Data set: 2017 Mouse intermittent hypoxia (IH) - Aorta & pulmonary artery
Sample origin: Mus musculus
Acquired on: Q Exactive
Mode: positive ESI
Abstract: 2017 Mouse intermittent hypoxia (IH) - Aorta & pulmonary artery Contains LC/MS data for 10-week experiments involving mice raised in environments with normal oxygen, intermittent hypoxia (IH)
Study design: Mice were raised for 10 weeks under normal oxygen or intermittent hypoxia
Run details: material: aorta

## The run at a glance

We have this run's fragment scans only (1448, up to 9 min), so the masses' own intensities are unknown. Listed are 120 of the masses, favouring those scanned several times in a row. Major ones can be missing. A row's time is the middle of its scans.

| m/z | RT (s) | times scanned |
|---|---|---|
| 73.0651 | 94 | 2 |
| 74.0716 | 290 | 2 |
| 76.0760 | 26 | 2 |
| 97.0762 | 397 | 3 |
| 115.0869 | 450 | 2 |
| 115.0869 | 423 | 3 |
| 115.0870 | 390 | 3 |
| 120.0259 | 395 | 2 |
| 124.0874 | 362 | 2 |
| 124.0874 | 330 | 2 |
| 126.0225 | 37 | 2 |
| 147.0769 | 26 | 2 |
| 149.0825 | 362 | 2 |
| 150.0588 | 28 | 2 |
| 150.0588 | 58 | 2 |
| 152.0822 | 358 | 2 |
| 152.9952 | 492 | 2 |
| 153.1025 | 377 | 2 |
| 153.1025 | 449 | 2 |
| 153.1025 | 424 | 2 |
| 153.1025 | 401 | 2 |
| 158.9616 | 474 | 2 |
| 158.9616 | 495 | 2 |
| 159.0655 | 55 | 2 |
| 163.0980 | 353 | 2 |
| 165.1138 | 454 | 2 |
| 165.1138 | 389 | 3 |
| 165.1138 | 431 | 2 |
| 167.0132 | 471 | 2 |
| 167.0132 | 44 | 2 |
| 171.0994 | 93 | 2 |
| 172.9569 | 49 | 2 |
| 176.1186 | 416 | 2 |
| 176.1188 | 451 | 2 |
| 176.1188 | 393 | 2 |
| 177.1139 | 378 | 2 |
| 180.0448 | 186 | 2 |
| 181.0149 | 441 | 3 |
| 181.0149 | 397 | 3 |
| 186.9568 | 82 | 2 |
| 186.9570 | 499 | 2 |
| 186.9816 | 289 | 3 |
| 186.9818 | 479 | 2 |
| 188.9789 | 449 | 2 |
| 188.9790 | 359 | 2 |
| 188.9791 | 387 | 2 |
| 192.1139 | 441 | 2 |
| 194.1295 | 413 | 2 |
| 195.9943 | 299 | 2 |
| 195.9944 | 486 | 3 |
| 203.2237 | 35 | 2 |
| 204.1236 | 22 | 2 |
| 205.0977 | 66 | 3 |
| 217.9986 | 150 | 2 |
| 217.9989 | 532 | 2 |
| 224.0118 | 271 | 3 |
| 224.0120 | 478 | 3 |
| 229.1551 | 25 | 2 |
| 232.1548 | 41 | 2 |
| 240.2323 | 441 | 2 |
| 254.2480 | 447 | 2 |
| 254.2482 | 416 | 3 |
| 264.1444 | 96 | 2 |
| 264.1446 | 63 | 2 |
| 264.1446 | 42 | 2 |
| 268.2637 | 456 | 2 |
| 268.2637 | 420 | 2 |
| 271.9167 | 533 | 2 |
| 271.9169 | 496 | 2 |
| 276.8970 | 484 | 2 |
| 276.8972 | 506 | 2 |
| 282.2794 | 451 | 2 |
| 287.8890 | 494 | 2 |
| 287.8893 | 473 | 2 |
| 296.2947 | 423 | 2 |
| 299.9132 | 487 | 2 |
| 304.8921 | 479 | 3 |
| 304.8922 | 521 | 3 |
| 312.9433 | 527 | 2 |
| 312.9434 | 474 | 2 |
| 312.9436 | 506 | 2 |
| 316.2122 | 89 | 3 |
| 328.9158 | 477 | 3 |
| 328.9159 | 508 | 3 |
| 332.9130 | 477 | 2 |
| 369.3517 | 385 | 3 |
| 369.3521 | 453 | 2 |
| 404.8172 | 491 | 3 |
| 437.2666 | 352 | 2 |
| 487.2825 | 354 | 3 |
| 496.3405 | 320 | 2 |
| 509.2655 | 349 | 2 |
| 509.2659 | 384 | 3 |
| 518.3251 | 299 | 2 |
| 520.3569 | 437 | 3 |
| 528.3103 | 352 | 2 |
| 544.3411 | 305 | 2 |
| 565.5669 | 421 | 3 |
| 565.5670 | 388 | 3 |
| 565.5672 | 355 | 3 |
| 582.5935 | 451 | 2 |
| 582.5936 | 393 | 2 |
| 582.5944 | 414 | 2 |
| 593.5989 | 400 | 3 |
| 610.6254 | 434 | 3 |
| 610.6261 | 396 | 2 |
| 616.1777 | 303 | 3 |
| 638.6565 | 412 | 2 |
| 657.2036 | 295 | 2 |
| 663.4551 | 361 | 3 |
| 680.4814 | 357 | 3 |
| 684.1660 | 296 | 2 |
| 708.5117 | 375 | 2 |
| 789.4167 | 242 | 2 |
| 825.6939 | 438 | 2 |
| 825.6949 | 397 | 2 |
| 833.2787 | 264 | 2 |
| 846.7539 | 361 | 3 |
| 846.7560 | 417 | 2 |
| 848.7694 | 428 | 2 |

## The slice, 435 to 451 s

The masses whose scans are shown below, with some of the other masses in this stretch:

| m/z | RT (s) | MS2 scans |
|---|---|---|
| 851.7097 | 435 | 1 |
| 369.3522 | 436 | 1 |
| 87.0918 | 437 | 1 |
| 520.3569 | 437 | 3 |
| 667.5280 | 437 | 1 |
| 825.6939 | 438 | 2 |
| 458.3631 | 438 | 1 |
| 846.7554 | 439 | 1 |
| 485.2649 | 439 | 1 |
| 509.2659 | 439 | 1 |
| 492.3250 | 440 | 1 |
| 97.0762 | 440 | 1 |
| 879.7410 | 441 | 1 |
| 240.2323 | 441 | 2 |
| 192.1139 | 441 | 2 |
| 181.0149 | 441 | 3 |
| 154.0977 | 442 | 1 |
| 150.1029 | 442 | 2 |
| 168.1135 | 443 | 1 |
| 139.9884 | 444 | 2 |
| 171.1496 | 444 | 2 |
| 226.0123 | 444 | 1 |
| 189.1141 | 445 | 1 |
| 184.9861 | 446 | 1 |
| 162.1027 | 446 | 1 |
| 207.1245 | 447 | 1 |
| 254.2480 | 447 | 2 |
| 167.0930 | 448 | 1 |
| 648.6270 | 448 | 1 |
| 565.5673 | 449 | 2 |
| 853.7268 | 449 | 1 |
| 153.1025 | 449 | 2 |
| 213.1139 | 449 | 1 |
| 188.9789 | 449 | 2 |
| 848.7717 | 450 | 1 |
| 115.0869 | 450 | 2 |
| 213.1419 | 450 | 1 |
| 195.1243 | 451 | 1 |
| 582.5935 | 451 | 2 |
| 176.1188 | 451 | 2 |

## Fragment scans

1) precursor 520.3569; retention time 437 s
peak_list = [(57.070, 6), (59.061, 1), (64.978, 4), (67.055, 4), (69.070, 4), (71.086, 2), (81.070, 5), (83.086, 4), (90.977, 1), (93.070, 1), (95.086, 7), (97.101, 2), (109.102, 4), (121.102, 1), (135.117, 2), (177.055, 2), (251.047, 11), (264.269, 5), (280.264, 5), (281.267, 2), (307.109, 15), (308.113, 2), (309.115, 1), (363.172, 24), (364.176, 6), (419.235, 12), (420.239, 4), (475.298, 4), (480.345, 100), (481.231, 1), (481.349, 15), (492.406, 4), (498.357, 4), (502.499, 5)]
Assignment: Low-mass fragments fit 95.086 C7H11+, 57.070 C4H9+. Formula: undetermined. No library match.

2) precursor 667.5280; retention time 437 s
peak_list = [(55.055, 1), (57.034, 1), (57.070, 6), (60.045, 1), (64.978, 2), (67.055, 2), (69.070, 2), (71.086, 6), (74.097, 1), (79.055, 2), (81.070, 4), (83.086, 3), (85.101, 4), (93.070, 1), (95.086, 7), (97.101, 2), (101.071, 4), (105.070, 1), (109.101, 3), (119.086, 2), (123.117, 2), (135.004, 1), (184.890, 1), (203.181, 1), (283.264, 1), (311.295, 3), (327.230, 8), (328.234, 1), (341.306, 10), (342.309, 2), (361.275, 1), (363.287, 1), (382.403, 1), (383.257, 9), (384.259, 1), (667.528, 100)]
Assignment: Ion C41H72NaO5+, likely [M+Na]+ of C41H72O5; structure open. Class: Glycerolipids.
Fragment ions: 55.055: C4H7+ | 57.034: C3H5O+ | 57.070: C4H9+ | 67.055: C5H7+ | 69.070: C5H9+ | 71.086: C5H11+ | 79.055: C6H7+ | 81.070: C6H9+ | 83.086: C6H11+ | 85.101: C6H13+ | 93.070: C7H9+ | 95.086: C7H11+ | 97.101: C7H13+ | 105.070: C8H9+ | 109.101: C8H13+ | 119.086: C9H11+ | 123.117: C9H15+ | 203.181: C15H23+ | 283.264: C18H35O2+ | 311.295: C20H39O2+ | 327.230: C20H32NaO2+ | 341.306: C21H41O3+ | 361.275: C23H37O3+ | 363.287: C21H40NaO3+ | 383.257: C23H36NaO3+ | 667.528: C41H72NaO5+ (precursor)

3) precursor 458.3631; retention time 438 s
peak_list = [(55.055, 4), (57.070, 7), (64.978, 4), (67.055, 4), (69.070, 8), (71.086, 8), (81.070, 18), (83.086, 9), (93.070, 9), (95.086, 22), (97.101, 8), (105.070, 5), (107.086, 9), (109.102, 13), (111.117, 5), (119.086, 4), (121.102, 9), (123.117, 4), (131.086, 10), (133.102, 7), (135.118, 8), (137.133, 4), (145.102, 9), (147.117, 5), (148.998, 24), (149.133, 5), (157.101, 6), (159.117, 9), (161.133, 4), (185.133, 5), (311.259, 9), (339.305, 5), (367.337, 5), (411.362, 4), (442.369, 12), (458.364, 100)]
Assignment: The ion is C29H48NO3+.
Fragment ions: 55.055: C4H7+ | 57.070: C4H9+ | 67.055: C5H7+ | 69.070: C5H9+ | 71.086: C5H11+ | 81.070: C6H9+ | 83.086: C6H11+ | 93.070: C7H9+ | 95.086: C7H11+ | 97.101: C7H13+ | 105.070: C8H9+ | 107.086: C8H11+ | 109.102: C8H13+ | 111.117: C8H15+ | 119.086: C9H11+ | 121.102: C9H13+ | 123.117: C9H15+ | 131.086: C10H11+ | 133.102: C10H13+ | 135.118: C10H15+ | 137.133: C10H17+ | 145.102: C11H13+ | 147.117: C11H15+ | 149.133: C11H17+ | 157.101: C12H13+ | 159.117: C12H15+ | 161.133: C12H17+ | 185.133: C14H17+ | 311.259: C19H35O3+ | 339.305: C25H39+ | 367.337: C27H43+ | 458.364: C29H48NO3+ (precursor)

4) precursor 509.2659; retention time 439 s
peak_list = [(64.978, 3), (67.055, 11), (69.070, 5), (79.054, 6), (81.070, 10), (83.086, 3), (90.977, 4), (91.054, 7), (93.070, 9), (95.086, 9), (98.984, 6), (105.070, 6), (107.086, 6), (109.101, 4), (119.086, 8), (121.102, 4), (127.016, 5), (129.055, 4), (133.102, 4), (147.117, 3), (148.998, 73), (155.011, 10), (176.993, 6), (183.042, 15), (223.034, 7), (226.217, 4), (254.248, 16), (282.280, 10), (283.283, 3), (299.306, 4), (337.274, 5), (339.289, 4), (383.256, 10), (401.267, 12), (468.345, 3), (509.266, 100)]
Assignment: Ion C25H43NaO7P+, likely [M+Na]+ of C25H43O7P; structure open.
Possible structures for C25H43O7P [M+Na]+ (probability): CCCCCC=CCC=CCC=CCC=CCCCC(=O)OCC(O)COP(=O)(O)OCC (in silico): 16% | not listed: 84%
Fragment ions: 67.055: C5H7+ | 69.070: C5H9+ | 79.054: C6H7+ | 81.070: C6H9+ | 83.086: C6H11+ | 91.054: C7H7+ | 93.070: C7H9+ | 95.086: C7H11+ | 105.070: C8H9+ | 107.086: C8H11+ | 109.101: C8H13+ | 119.086: C9H11+ | 121.102: C9H13+ | 129.055: C6H9O3+ | 133.102: C10H13+ | 147.117: C11H15+ | 148.998: C2H7NaO4P+ | 176.993: C3H7NaO5P+ | 223.034: C5H13NaO6P+ | 401.267: C23H38NaO4+ | 509.266: C25H43NaO7P+ (precursor)

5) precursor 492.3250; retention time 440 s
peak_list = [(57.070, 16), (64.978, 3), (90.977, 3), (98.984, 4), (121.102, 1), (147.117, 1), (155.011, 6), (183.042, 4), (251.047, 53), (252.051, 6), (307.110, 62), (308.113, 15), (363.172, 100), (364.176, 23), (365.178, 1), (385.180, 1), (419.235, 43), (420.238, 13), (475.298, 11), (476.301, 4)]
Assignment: Tentatively bis(2,4-ditert-butylphenyl) hydrogen phosphate, CC(C)(C)c1ccc(OP(=O)(O)Oc2ccc(C(C)(C)C)cc2C(C)(C)C)c(C(C)(C)C)c1 or a related isomer (C28H43O4P, [M+NH4]+).
Possible structures for C28H43O4P [M+NH4]+ (probability): bis(2,4-ditert-butylphenyl) hydrogen phosphate, CC(C)(C)c1ccc(OP(=O)(O)Oc2ccc(C(C)(C)C)cc2C(C)(C)C)c(C(C)(C)C)c1: 38% | bis(2,6-ditert-butylphenyl) hydrogen phosphate, CC(C)(C)c1cccc(C(C)(C)C)c1OP(=O)(O)Oc1c(C(C)(C)C)cccc1C(C)(C)C: 4% | bis(3,5-ditert-butylphenyl) hydrogen phosphate, CC(C)(C)c1cc(OP(=O)(O)Oc2cc(C(C)(C)C)cc(C(C)(C)C)c2)cc(C(C)(C)C)c1: 3% | not listed: 55%
Fragment ions: 57.070: C4H9+ | 251.047: C12H12O4P+ | 307.110: C16H20O4P+ | 363.172: C20H28O4P+ | 419.235: C24H36O4P+ | 475.298: C28H44O4P+

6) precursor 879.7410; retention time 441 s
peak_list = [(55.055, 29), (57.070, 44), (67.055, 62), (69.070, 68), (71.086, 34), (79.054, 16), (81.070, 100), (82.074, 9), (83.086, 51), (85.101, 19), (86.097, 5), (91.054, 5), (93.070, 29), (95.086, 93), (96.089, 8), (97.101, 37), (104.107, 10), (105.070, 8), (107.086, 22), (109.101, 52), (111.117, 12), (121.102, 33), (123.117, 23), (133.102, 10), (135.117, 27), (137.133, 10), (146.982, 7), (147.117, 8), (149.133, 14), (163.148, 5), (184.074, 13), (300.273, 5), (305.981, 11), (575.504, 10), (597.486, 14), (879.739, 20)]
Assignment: Ion C55H100NaO6+, likely [M+Na]+ of C55H100O6; structure open.
Fragment ions: 55.055: C4H7+ | 57.070: C4H9+ | 67.055: C5H7+ | 69.070: C5H9+ | 71.086: C5H11+ | 79.054: C6H7+ | 81.070: C6H9+ | 83.086: C6H11+ | 85.101: C6H13+ | 91.054: C7H7+ | 93.070: C7H9+ | 95.086: C7H11+ | 97.101: C7H13+ | 105.070: C8H9+ | 107.086: C8H11+ | 109.101: C8H13+ | 111.117: C8H15+ | 121.102: C9H13+ | 123.117: C9H15+ | 133.102: C10H13+ | 135.117: C10H15+ | 137.133: C10H17+ | 147.117: C11H15+ | 149.133: C11H17+ | 163.148: C12H19+ | 879.739: C55H100NaO6+ (precursor)

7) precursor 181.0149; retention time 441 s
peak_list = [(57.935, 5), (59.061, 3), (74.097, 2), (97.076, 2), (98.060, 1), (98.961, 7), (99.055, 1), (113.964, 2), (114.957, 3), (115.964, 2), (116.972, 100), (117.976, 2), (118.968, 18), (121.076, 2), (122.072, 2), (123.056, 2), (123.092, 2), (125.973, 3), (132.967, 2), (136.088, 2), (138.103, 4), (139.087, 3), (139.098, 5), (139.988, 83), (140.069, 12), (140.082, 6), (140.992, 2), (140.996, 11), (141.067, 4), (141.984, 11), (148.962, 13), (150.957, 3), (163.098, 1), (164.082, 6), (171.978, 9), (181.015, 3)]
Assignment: Reads as inorganic or metal-containing ion.

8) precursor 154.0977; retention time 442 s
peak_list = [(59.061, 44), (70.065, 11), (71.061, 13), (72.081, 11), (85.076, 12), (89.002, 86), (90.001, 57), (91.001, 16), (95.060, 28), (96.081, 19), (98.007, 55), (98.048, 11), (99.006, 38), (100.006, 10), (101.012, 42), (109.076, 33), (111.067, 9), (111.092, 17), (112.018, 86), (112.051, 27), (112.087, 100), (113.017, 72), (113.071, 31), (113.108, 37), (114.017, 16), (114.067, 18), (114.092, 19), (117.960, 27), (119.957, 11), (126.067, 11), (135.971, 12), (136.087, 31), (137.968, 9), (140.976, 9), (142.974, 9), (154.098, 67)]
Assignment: The ion is C7H12N3O+.

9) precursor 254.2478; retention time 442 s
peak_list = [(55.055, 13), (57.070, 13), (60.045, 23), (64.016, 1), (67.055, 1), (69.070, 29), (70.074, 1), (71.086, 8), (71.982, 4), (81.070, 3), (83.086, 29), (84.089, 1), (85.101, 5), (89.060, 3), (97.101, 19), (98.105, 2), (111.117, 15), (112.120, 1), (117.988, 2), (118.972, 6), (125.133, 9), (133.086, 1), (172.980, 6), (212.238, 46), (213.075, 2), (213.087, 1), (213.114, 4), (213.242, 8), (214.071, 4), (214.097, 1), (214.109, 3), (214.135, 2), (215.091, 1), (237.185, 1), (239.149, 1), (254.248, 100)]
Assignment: Ion C16H32NO+, likely [M+H]+ of C16H31NO; structure open.
Fragment ions: 55.055: C4H7+ | 57.070: C4H9+ | 60.045: C2H6NO+ | 69.070: C5H9+ | 71.086: C5H11+ | 81.070: C6H9+ | 83.086: C6H11+ | 85.101: C6H13+ | 97.101: C7H13+ | 111.117: C8H15+ | 125.133: C9H17+ | 212.238: C14H30N+ | 254.248: C16H32NO+ (precursor)

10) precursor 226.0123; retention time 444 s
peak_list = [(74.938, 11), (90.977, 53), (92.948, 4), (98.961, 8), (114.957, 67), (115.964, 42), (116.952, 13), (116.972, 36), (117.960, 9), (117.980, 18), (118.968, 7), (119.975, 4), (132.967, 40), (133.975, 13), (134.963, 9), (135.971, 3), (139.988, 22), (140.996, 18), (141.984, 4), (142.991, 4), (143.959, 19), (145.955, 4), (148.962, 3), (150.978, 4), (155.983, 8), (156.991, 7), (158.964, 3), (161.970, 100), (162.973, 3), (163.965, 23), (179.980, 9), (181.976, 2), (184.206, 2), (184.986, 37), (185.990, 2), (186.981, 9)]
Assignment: Reads as inorganic or metal-containing ion.

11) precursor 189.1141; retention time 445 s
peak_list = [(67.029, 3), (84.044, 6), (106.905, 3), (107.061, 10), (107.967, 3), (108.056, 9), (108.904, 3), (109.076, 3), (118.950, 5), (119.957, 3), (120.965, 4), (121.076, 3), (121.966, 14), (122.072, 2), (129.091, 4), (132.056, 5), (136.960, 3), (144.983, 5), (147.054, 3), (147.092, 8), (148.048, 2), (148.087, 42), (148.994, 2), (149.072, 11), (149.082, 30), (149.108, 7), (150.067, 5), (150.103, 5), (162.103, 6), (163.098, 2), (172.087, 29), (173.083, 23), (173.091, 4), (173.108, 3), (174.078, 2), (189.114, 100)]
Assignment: Tentative composition C10H13N4+. A better scan would help confirm this.
Fragment ions: 67.029: C3H3N2+ | 107.061: C6H7N2+ | 108.056: C5H6N3+ | 109.076: C6H9N2+ | 121.076: C7H9N2+ | 122.072: C6H8N3+ | 132.056: C7H6N3+ | 147.092: C9H11N2+ | 148.087: C8H10N3+ | 149.082: C7H9N4+ | 149.108: C9H13N2+ | 150.103: C8H12N3+ | 162.103: C9H12N3+ | 163.098: C8H11N4+ | 172.087: C10H10N3+ | 173.083: C9H9N4+ | 189.114: C10H13N4+ (precursor)

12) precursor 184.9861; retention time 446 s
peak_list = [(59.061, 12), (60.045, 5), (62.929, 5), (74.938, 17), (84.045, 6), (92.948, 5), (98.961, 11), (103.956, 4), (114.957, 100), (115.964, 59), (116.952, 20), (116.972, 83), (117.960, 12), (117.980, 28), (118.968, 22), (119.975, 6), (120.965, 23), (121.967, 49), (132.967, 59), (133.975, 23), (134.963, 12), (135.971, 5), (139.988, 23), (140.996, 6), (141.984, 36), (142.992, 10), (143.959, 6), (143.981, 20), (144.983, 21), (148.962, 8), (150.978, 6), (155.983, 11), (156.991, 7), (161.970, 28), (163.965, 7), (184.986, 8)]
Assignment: Reads as inorganic or metal-containing ion.

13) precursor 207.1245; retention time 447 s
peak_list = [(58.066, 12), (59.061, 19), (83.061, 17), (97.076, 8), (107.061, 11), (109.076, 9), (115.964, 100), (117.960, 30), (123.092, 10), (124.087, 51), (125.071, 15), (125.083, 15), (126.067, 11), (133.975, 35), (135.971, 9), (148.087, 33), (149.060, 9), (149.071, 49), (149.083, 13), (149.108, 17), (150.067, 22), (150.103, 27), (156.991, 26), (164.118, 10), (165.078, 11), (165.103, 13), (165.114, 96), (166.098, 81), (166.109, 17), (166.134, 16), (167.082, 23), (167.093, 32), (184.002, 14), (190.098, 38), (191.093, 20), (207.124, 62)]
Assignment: The ion is C10H15N4O+. Another ion of the same compound would help confirm this.
Fragment ions: 58.066: C3H8N+ | 59.061: C2H7N2+ | 83.061: C4H7N2+ | 97.076: C5H9N2+ | 107.061: C6H7N2+ | 109.076: C6H9N2+ | 123.092: C7H11N2+ | 124.087: C6H10N3+ | 125.071: C6H9N2O+ | 125.083: C5H9N4+ | 126.067: C5H8N3O+ | 148.087: C8H10N3+ | 149.071: C8H9N2O+ | 149.083: C7H9N4+ | 149.108: C9H13N2+ | 150.067: C7H8N3O+ | 150.103: C8H12N3+ | 164.118: C9H14N3+ | 165.078: C7H9N4O+ | 165.103: C9H13N2O+ | 165.114: C8H13N4+ | 166.098: C8H12N3O+ | 167.093: C7H11N4O+ | 190.098: C10H12N3O+ | 191.093: C9H11N4O+ | 207.124: C10H15N4O+ (precursor)

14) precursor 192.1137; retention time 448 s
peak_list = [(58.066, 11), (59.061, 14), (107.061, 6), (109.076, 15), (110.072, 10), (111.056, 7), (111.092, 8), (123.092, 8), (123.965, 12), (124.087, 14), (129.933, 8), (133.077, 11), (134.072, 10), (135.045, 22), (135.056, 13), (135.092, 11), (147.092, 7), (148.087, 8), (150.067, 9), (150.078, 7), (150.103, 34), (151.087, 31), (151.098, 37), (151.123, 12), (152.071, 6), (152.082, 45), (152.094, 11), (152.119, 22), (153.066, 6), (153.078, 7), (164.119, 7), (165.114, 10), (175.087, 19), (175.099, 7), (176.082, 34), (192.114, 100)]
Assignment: Tentative composition C10H14N3O+. A better scan would help confirm this.
Fragment ions: 58.066: C3H8N+ | 59.061: C2H7N2+ | 107.061: C6H7N2+ | 109.076: C6H9N2+ | 110.072: C5H8N3+ | 111.056: C5H7N2O+ | 111.092: C6H11N2+ | 123.092: C7H11N2+ | 124.087: C6H10N3+ | 133.077: C8H9N2+ | 134.072: C7H8N3+ | 135.056: C7H7N2O+ | 135.092: C8H11N2+ | 147.092: C9H11N2+ | 148.087: C8H10N3+ | 150.067: C7H8N3O+ | 150.103: C8H12N3+ | 151.087: C8H11N2O+ | 152.082: C7H10N3O+ | 152.094: C8H12N2O+• | 164.119: C9H14N3+ | 175.087: C10H11N2O+ | 176.082: C9H10N3O+ | 192.114: C10H14N3O+ (precursor)

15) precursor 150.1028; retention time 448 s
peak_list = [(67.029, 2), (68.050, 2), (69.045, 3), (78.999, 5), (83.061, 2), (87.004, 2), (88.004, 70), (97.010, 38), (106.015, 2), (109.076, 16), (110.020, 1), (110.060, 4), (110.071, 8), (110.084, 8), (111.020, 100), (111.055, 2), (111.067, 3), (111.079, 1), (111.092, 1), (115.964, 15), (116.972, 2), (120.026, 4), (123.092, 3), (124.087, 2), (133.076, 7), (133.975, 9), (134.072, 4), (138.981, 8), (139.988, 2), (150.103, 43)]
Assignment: Tentative composition C8H12N3+. May be an in-source fragment. Some main peaks are unassigned, so the spectrum may be mixed.

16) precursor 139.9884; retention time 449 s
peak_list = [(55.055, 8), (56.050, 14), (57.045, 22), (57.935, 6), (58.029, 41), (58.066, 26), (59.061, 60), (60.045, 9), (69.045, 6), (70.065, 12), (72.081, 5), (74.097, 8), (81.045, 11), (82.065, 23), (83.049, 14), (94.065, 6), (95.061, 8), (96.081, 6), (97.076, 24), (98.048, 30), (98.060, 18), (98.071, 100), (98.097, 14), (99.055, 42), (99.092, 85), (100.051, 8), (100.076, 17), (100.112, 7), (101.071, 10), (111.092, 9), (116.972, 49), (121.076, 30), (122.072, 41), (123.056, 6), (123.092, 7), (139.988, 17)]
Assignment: Formula: undetermined. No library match.

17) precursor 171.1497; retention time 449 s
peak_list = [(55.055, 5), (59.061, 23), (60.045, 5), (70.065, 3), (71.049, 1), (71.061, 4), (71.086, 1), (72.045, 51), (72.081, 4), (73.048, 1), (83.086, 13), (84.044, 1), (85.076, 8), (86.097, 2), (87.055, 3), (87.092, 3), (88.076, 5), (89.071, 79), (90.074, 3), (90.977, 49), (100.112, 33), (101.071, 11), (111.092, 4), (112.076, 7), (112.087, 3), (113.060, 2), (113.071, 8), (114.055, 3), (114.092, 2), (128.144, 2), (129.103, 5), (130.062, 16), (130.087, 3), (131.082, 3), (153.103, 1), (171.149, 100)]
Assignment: Ion C9H19N2O+, likely [M+H]+ of C9H18N2O; structure open.
Possible structures for C9H18N2O [M+H]+ (probability): 3-amino-N-cyclohexylpropanamide, NCCC(=O)NC1CCCCC1: 6% | 3-Cyclohexyl-1,1-dimethylurea, CN(C)C(=O)NC1CCCCC1: 6% | not listed: 88%
Fragment ions: 55.055: C4H7+ | 59.061: C2H7N2+ | 60.045: C2H6NO+ | 70.065: C4H8N+ | 71.061: C3H7N2+ | 72.045: C3H6NO+ | 72.081: C4H10N+ | 83.086: C6H11+ | 85.076: C4H9N2+ | 88.076: C4H10NO+ | 89.071: C3H9N2O+ | 100.112: C6H14N+ | 101.071: C4H9N2O+ | 111.092: C6H11N2+ | 112.076: C6H10NO+ | 113.071: C5H9N2O+ | 129.103: C6H13N2O+ | 171.149: C9H19N2O+ (precursor)

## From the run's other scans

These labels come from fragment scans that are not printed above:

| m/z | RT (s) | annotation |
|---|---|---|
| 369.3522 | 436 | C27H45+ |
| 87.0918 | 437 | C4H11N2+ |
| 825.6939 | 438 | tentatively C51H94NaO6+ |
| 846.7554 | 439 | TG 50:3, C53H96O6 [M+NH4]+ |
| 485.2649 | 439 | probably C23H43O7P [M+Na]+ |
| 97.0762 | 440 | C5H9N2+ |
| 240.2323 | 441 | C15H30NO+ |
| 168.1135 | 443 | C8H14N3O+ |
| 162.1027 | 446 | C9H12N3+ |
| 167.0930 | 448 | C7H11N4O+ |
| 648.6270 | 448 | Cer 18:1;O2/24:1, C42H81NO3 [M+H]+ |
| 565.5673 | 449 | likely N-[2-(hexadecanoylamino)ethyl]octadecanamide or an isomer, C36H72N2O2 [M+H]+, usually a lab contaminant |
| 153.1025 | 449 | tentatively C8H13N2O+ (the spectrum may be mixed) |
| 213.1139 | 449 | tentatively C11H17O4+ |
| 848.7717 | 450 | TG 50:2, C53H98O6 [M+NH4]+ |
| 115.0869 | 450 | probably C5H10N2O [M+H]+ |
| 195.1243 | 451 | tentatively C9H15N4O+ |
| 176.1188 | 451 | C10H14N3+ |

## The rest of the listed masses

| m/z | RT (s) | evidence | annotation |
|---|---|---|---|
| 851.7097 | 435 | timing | probably [M+Na]+ of the molecule that gives 846.7554 (TG 50:3) |
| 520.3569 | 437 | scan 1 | unknown |
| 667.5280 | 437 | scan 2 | probably C41H72O5 [M+Na]+ |
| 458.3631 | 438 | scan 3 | C29H48NO3+ |
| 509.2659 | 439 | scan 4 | probably C25H43O7P [M+Na]+ |
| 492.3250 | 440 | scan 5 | tentatively bis(2,4-ditert-butylphenyl) hydrogen phosphate or an isomer, C28H43O4P [M+NH4]+, usually a lab contaminant |
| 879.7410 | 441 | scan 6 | probably C55H100O6 [M+Na]+ |
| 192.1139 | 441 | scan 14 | tentatively C10H14N3O+ |
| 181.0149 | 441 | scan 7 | probably an inorganic or metal-containing ion |
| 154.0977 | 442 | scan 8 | probably C7H12N3O+ |
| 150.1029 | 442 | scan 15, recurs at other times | tentatively C8H12N3+ (the spectrum may be mixed) (perhaps background, or a peak's tail) |
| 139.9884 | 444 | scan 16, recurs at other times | unknown (perhaps background, or a peak's tail) |
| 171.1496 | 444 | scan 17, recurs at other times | probably C9H18N2O [M+H]+ (perhaps background, or a peak's tail) |
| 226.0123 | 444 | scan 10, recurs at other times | probably an inorganic or metal-containing ion (perhaps background, or a peak's tail) |
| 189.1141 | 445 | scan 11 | tentatively C10H13N4+ |
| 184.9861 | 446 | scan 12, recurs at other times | probably an inorganic or metal-containing ion (perhaps background, or a peak's tail) |
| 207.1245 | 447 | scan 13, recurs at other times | probably C10H15N4O+ (perhaps background, or a peak's tail) |
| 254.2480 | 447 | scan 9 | probably C16H31NO [M+H]+ |
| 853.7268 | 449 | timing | probably [M+Na]+ of the molecule that gives 848.7717 (TG 50:2) |
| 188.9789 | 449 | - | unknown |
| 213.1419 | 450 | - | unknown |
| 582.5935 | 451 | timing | probably [M+NH4]+ of the molecule that gives 565.5673 (likely N-[2-(hexadecanoylamino)ethyl]octadecanamide or an isomer), usually a lab contaminant |

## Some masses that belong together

- At 439 s, 2 masses probably come from one molecule, TG 50:3 (C53H96O6): 846.7554 [M+NH4]+ and 851.7097 [M+Na]+.
- At 449 s, 2 masses probably come from one molecule, likely N-[2-(hexadecanoylamino)ethyl]octadecanamide or an isomer (C36H72N2O2), usually a lab contaminant: 565.5673 [M+H]+ and 582.5935 [M+NH4]+.
- At 450 s, 2 masses probably come from one molecule, TG 50:2 (C53H98O6): 848.7717 [M+NH4]+ and 853.7268 [M+Na]+.